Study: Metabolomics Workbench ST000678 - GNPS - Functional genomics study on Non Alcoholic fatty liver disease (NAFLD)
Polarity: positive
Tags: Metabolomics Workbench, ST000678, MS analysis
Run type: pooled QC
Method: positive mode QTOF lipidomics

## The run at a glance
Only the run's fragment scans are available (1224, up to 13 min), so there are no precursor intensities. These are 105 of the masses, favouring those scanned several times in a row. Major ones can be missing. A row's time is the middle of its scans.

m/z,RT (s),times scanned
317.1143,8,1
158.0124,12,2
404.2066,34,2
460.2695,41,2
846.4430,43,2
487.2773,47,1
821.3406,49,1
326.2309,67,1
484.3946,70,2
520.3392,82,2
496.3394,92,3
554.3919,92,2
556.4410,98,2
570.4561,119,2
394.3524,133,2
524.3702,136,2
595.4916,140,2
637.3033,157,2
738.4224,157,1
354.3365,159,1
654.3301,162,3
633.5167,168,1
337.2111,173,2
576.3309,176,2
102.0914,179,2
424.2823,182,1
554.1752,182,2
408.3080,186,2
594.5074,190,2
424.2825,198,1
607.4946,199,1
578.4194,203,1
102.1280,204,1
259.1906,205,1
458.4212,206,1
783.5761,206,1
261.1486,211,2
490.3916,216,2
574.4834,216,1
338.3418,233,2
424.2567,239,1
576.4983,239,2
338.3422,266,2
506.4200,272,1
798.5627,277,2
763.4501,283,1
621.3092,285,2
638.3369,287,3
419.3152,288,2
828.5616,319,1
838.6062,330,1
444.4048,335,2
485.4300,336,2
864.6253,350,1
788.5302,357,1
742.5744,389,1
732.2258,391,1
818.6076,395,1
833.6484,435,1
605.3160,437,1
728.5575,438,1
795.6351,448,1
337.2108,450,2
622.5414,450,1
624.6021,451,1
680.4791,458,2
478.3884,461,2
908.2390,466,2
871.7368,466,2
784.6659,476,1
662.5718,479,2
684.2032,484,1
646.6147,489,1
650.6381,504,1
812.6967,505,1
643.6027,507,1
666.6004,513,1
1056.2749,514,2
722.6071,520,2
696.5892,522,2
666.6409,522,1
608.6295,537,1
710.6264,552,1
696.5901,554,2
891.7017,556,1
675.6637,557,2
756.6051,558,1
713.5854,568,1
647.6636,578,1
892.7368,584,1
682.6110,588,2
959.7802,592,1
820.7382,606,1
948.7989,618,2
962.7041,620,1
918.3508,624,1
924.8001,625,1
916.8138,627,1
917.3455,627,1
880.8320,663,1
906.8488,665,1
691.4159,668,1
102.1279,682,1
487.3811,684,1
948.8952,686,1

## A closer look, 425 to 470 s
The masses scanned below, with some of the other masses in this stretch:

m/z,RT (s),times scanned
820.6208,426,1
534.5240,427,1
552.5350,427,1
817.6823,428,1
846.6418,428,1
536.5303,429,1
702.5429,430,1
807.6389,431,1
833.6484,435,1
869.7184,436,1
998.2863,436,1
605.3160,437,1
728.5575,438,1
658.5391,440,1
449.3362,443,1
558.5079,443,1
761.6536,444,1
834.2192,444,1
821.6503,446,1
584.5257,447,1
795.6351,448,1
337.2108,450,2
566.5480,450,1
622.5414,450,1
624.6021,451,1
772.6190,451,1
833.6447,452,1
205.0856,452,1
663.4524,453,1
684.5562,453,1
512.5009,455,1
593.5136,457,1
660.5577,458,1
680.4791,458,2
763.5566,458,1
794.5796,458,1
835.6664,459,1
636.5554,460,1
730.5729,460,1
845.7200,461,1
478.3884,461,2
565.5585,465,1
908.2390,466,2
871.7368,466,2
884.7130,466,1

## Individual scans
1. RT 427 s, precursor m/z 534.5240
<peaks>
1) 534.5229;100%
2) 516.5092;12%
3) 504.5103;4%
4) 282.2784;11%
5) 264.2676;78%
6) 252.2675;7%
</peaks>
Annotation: The ion is C35H68NO2+. (p = 1.00).
Annotated peaks: 534.5229 = precursor | 282.2784 = C18H36NO+ | 264.2676 = C18H34N+ | 252.2675 = C17H34N+

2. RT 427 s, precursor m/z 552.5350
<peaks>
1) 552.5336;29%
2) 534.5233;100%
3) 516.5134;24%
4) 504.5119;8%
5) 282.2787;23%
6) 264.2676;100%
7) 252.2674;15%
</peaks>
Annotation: Level 3: Cer 18:1;O2/17:0 | C35H69NO3 | [M+H]+. Double-bond positions are not determined.
Annotated peaks: 552.5336 = precursor | 534.5233 = C35H68NO2+ (H2O lost) | 516.5134 = C35H66NO+ (2 H2O lost) | 504.5119 = C34H66NO+ (CH4O2 lost) | 282.2787 = C18H36NO+ | 264.2676 = C18H34N+ | 252.2674 = C17H34N+

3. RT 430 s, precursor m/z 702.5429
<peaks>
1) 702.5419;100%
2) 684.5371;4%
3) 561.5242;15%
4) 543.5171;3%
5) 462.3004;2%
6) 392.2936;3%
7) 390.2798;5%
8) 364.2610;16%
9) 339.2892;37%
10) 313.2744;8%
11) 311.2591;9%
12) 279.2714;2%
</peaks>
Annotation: Ion C39H77NO7P+, likely [M+H]+ of C39H76NO7P; structure open. (p = 0.99). Class: Glycerophospholipids.
Annotated peaks: 702.5419 = precursor | 684.5371 = C39H75NO6P+ (H2O lost) | 561.5242 = C37H69O3+ (C2H8NO4P lost) | 543.5171 = C37H67O2+ | 462.3004 = C23H45NO6P+ | 392.2936 = C20H43NO4P+ | 364.2610 = C18H39NO4P+ | 339.2892 = C21H39O3+ | 313.2744 = C19H37O3+ | 311.2591 = C19H35O3+

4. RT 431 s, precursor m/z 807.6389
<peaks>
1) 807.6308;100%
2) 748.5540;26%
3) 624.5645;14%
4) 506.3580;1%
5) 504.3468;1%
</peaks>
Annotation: The ion is C45H89N2NaO6P+.

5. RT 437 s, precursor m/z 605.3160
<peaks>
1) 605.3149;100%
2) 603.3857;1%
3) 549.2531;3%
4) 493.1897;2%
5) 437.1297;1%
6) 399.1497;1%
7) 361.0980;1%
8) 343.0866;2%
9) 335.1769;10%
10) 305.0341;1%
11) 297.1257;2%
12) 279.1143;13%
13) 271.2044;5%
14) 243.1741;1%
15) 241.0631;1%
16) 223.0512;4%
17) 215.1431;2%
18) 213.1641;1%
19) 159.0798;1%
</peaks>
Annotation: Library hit: Bis (2,4-di-tert-butylphenyl) pentaerythritol diphosphite; C33H50O6P2; [M+H]+; CC(C)(C)c1ccc(OP2OCC3(CO2)COP(Oc2ccc(C(C)(C)C)cc2C(C)(C)C)OC3)c(C(C)(C)C)c1.
Annotated peaks: 605.3149 = precursor | 335.1769 = C19H28O3P+ | 279.1143 = C15H20O3P+ | 271.2044 = C19H27O+ | 243.1741 = C17H23O+ | 223.0512 = C11H12O3P+ | 215.1431 = C15H19O+ | 213.1641 = C16H21+ | 159.0798 = C11H11O+

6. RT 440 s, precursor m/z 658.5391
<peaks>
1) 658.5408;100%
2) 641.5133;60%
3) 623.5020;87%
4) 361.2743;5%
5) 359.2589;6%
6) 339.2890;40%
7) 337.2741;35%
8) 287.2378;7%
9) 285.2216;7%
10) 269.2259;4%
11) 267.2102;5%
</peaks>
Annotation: diacylglycerol; DG 38:6; C41H68O5; [M+NH4]+. Only the total of carbons and double bonds is known.
Annotated peaks: 658.5408 = precursor | 641.5133 = C41H69O5+ (NH3 lost) | 623.5020 = C41H67O4+ (H2O + NH3 lost) | 361.2743 = C23H37O3+ | 359.2589 = C23H35O3+ | 339.2890 = C21H39O3+ | 337.2741 = C21H37O3+ | 287.2378 = C20H31O+ | 285.2216 = C20H29O+ | 269.2259 = C20H29+ | 267.2102 = C20H27+

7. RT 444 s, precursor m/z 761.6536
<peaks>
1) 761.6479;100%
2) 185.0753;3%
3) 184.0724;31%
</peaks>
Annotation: Ion C43H90N2O6P+, likely [M+H]+ of C43H89N2O6P; structure open. (p = 0.88).
Annotated peaks: 761.6479 = precursor | 184.0724 = C5H15NO4P+

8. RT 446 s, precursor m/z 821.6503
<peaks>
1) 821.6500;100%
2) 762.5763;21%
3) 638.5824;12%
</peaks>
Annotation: Ion C46H91N2NaO6P+, likely [M+Na]+ of C46H91N2O6P; structure open. (p = 0.98). Class: Sphingolipids.
Annotated peaks: 821.6500 = precursor | 762.5763 = C43H82NNaO6P+ (C3H9N lost)

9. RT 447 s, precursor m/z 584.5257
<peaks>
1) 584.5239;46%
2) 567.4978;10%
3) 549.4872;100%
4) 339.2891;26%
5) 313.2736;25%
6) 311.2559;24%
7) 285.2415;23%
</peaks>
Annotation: Fragments are those of a diacylglycerol. Mass fits DG 32:1, C35H66O5, as [M+NH4]+.
Annotated peaks: 584.5239 = precursor | 567.4978 = C35H67O5+ (NH3 lost) | 549.4872 = C35H65O4+ (H2O + NH3 lost) | 339.2891 = C21H39O3+ | 313.2736 = C19H37O3+ | 285.2415 = C17H33O3+

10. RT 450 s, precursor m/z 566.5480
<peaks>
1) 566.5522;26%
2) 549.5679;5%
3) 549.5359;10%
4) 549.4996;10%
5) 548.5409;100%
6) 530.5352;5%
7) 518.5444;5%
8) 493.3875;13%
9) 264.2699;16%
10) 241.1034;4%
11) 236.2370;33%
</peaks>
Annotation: Formula candidates: C36H72NO3+ 0.94. If right, neutral C36H71NO3, [M+H]+. Under C36H72NO3+: assigned product ions: 548.5409 C36H70NO2+, 264.2699 C18H34N+, 236.2370 C16H30N+.

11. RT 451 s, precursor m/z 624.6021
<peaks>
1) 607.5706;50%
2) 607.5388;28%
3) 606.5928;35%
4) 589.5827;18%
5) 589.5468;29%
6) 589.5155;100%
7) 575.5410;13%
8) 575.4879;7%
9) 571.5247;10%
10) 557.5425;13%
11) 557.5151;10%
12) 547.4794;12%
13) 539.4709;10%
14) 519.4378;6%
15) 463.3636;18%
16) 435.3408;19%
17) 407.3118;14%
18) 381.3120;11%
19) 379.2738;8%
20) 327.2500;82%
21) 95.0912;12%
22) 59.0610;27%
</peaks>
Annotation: Precursor loses H2O to 606.5928. By mass alone: 59.0610 C2H7N2+.

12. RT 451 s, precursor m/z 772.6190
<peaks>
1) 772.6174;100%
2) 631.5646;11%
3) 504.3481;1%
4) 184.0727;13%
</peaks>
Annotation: Ion C44H87NO7P+, likely [M+H]+ of C44H86NO7P; structure open. (p = 0.82).
Annotated peaks: 772.6174 = precursor | 631.5646 = C41H75O4+ | 504.3481 = C26H51NO6P+ | 184.0727 = C5H15NO4P+

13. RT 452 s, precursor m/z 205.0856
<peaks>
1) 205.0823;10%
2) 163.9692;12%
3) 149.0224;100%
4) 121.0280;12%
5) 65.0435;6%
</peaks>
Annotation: [M+H-H2O]+ of C12H14O4; probably Monobutyl phthalate, CCCCOC(=O)c1ccccc1C(=O)O or a near isomer. (p = 0.83). Class: Benzene and substituted derivatives.
Annotated peaks: 149.0224 = C8H5O3+ (C4H8 lost) | 121.0280 = C7H5O2+ (C5H8O lost)
Possible structures for C12H14O4 [M+H-H2O]+ (probability): Monobutyl phthalate, CCCCOC(=O)c1ccccc1C(=O)O (0.39) | not listed (0.61)

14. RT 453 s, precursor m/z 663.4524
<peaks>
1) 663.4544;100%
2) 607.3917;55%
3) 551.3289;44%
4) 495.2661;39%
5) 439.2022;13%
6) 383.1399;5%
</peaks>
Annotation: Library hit: Tris(2,4-di-tert-butylphenyl)phosphate; C42H63O4P; [M+H]+; CC(C)(C)c1ccc(OP(=O)(Oc2ccc(C(C)(C)C)cc2C(C)(C)C)Oc2ccc(C(C)(C)C)cc2C(C)(C)C)c(C(C)(C)C)c1. (Organic phosphoric acids and derivatives).
Annotated peaks: 663.4544 = precursor | 607.3917 = C38H56O4P+ (C4H8 lost) | 551.3289 = C34H48O4P+ (C8H16 lost) | 495.2661 = C30H40O4P+ (C12H24 lost) | 439.2022 = C26H32O4P+ | 383.1399 = C22H24O4P+

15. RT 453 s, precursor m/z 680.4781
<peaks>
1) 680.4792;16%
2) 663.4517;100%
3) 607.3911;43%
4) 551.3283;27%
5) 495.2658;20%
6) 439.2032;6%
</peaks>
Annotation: Elutes with scan 14, and the two masses fit one molecule, C42H63O4P, as [M+H]+ there and [M+NH4]+ here. Tentatively Tris(2,4-di-tert-butylphenyl)phosphate, CC(C)(C)c1ccc(OP(=O)(Oc2ccc(C(C)(C)C)cc2C(C)(C)C)Oc2ccc(C(C)(C)C)cc2C(C)(C)C)c(C(C)(C)C)c1 (C42H63O4P, [M+NH4]+). (p = 0.59). Class: Organic phosphoric acids and derivatives.
Annotated peaks: 680.4792 = precursor | 663.4517 = C42H64O4P+ (NH3 lost) | 607.3911 = C38H56O4P+ (C4H11N lost) | 551.3283 = C34H48O4P+ (C8H19N lost) | 495.2658 = C30H40O4P+ (C12H27N lost) | 439.2032 = C26H32O4P+
Possible structures for C42H63O4P [M+NH4]+ (probability): Tris(2,4-di-tert-butylphenyl)phosphate, CC(C)(C)c1ccc(OP(=O)(Oc2ccc(C(C)(C)C)cc2C(C)(C)C)Oc2ccc(C(C)(C)C)cc2C(C)(C)C)c(C(C)(C)C)c1 (0.59) | tris(3,5-ditert-butylphenyl) phosphate, CC(C)(C)c1cc(OP(=O)(Oc2cc(C(C)(C)C)cc(C(C)(C)C)c2)Oc2cc(C(C)(C)C)cc(C(C)(C)C)c2)cc(C(C)(C)C)c1 (0.04) | not listed (0.37)

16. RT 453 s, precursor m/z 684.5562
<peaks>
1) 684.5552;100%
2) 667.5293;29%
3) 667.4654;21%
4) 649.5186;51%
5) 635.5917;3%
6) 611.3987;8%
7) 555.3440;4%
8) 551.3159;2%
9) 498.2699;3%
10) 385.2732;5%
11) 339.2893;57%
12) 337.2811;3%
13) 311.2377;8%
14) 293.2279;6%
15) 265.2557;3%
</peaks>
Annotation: diacylglycerol; DG 18:1_22:6; C43H70O5; [M+NH4]+.
Annotated peaks: 684.5552 = precursor | 667.5293 = C43H71O5+ (NH3 lost) | 649.5186 = C43H69O4+ (H2O + NH3 lost) | 385.2732 = C25H37O3+ | 339.2893 = C21H39O3+ | 311.2377 = C22H31O+ | 293.2279 = C22H29+

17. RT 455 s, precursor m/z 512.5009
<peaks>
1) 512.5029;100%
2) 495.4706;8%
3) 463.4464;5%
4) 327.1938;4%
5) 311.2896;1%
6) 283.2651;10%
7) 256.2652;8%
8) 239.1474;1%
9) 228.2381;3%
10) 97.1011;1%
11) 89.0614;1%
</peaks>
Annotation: Ion formula probably C32H66NO3+. This scan alone may not settle the call.

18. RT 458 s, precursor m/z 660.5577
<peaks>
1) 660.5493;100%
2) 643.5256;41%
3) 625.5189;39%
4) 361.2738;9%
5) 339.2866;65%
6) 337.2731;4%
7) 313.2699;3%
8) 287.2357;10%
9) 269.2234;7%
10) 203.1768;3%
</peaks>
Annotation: Lipid: DG 18:1_20:4 (C41H70O5, [M+NH4]+).
Annotated peaks: 660.5493 = precursor | 643.5256 = C41H71O5+ (NH3 lost) | 625.5189 = C41H69O4+ (H2O + NH3 lost) | 361.2738 = C23H37O3+ | 337.2731 = C21H37O3+ | 287.2357 = C20H31O+

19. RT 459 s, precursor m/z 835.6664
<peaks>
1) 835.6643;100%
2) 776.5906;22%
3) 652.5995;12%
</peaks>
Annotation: Probably SM 42:2;O2, C47H93N2O6P, as [M+Na]+. (p = 0.82).
Annotated peaks: 835.6643 = precursor | 776.5906 = C44H84NNaO6P+ (C3H9N lost)

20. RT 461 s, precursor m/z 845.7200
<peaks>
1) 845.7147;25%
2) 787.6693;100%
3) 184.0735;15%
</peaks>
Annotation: Probably HexCer 42:1;O3, C48H93NO9, as [M+NH4]+. This scan alone may not settle the call. (p = 0.85).
Annotated peaks: 845.7147 = precursor | 787.6693 = C46H91O9+ (C2H6N2 lost)

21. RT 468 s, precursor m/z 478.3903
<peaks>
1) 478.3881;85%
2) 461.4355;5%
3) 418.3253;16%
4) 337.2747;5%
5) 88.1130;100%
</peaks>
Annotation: The ion is C29H52NO4+. This scan alone may not settle the call. (p = 0.91).
Annotated peaks: 478.3881 = precursor | 337.2747 = C21H37O3+ (C8H15NO lost) | 88.1130 = C5H14N+

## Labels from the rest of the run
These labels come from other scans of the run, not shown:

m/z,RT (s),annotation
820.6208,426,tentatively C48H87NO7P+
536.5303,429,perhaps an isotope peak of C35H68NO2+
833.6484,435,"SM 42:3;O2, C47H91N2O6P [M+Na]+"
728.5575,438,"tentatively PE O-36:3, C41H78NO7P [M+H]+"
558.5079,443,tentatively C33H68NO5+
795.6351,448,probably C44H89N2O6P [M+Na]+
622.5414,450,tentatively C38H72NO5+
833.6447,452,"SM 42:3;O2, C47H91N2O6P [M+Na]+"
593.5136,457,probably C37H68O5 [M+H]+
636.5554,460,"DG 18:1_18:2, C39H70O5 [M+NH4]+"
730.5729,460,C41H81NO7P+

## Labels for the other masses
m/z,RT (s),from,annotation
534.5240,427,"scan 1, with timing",probably [M+H-H2O]+ of the molecule that gives 552.5350 (Cer 18:1;O2/17:0)
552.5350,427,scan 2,"Cer 18:1;O2/17:0, C35H69NO3 [M+H]+"
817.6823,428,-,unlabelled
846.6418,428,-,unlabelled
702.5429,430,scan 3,probably C39H76NO7P [M+H]+
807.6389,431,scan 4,probably C45H89N2NaO6P+
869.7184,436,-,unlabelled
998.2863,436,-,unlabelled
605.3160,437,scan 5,"putatively Bis (2,4-di-tert-butylphenyl) pentaerythritol diphosphite, C33H50O6P2 [M+H]+, usually a lab contaminant"
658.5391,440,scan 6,"DG 38:6, C41H68O5 [M+NH4]+"
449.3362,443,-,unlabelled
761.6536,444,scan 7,probably C43H89N2O6P [M+H]+
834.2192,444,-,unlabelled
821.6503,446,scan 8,probably C46H91N2O6P [M+Na]+
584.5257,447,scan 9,"DG 32:1, C35H66O5 [M+NH4]+"
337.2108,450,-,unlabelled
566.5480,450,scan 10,unlabelled
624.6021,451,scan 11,unlabelled
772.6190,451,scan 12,probably C44H86NO7P [M+H]+
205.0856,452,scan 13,"likely Monobutyl phthalate or an isomer, C12H14O4 [M+H-H2O]+, usually a lab contaminant"
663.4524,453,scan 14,"putatively Tris(2,4-di-tert-butylphenyl)phosphate, C42H63O4P [M+H]+, usually a lab contaminant"
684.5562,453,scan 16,"DG 18:1_22:6, C43H70O5 [M+NH4]+"
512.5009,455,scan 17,tentatively C32H66NO3+
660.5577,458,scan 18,"DG 18:1_20:4, C41H70O5 [M+NH4]+"
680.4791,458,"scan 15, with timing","probably [M+NH4]+ of the molecule that gives 663.4524 (putatively Tris(2,4-di-tert-butylphenyl)phosphate), usually a lab contaminant"
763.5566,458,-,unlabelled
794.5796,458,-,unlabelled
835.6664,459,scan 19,"likely SM 42:2;O2, C47H93N2O6P [M+Na]+"
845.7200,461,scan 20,"likely HexCer 42:1;O3, C48H93NO9 [M+NH4]+"
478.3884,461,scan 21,probably C29H52NO4+
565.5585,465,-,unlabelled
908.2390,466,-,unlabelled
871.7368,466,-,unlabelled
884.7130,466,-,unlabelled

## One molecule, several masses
- At 427 s, 2 masses probably come from one molecule, Cer 18:1;O2/17:0 (C35H69NO3): 552.5350 [M+H]+ and 534.5240 [M+H-H2O]+.
- At 453 s, 2 masses probably come from one molecule, putatively Tris(2,4-di-tert-butylphenyl)phosphate (C42H63O4P), usually a lab contaminant: 663.4524 [M+H]+ and 680.4791 [M+NH4]+.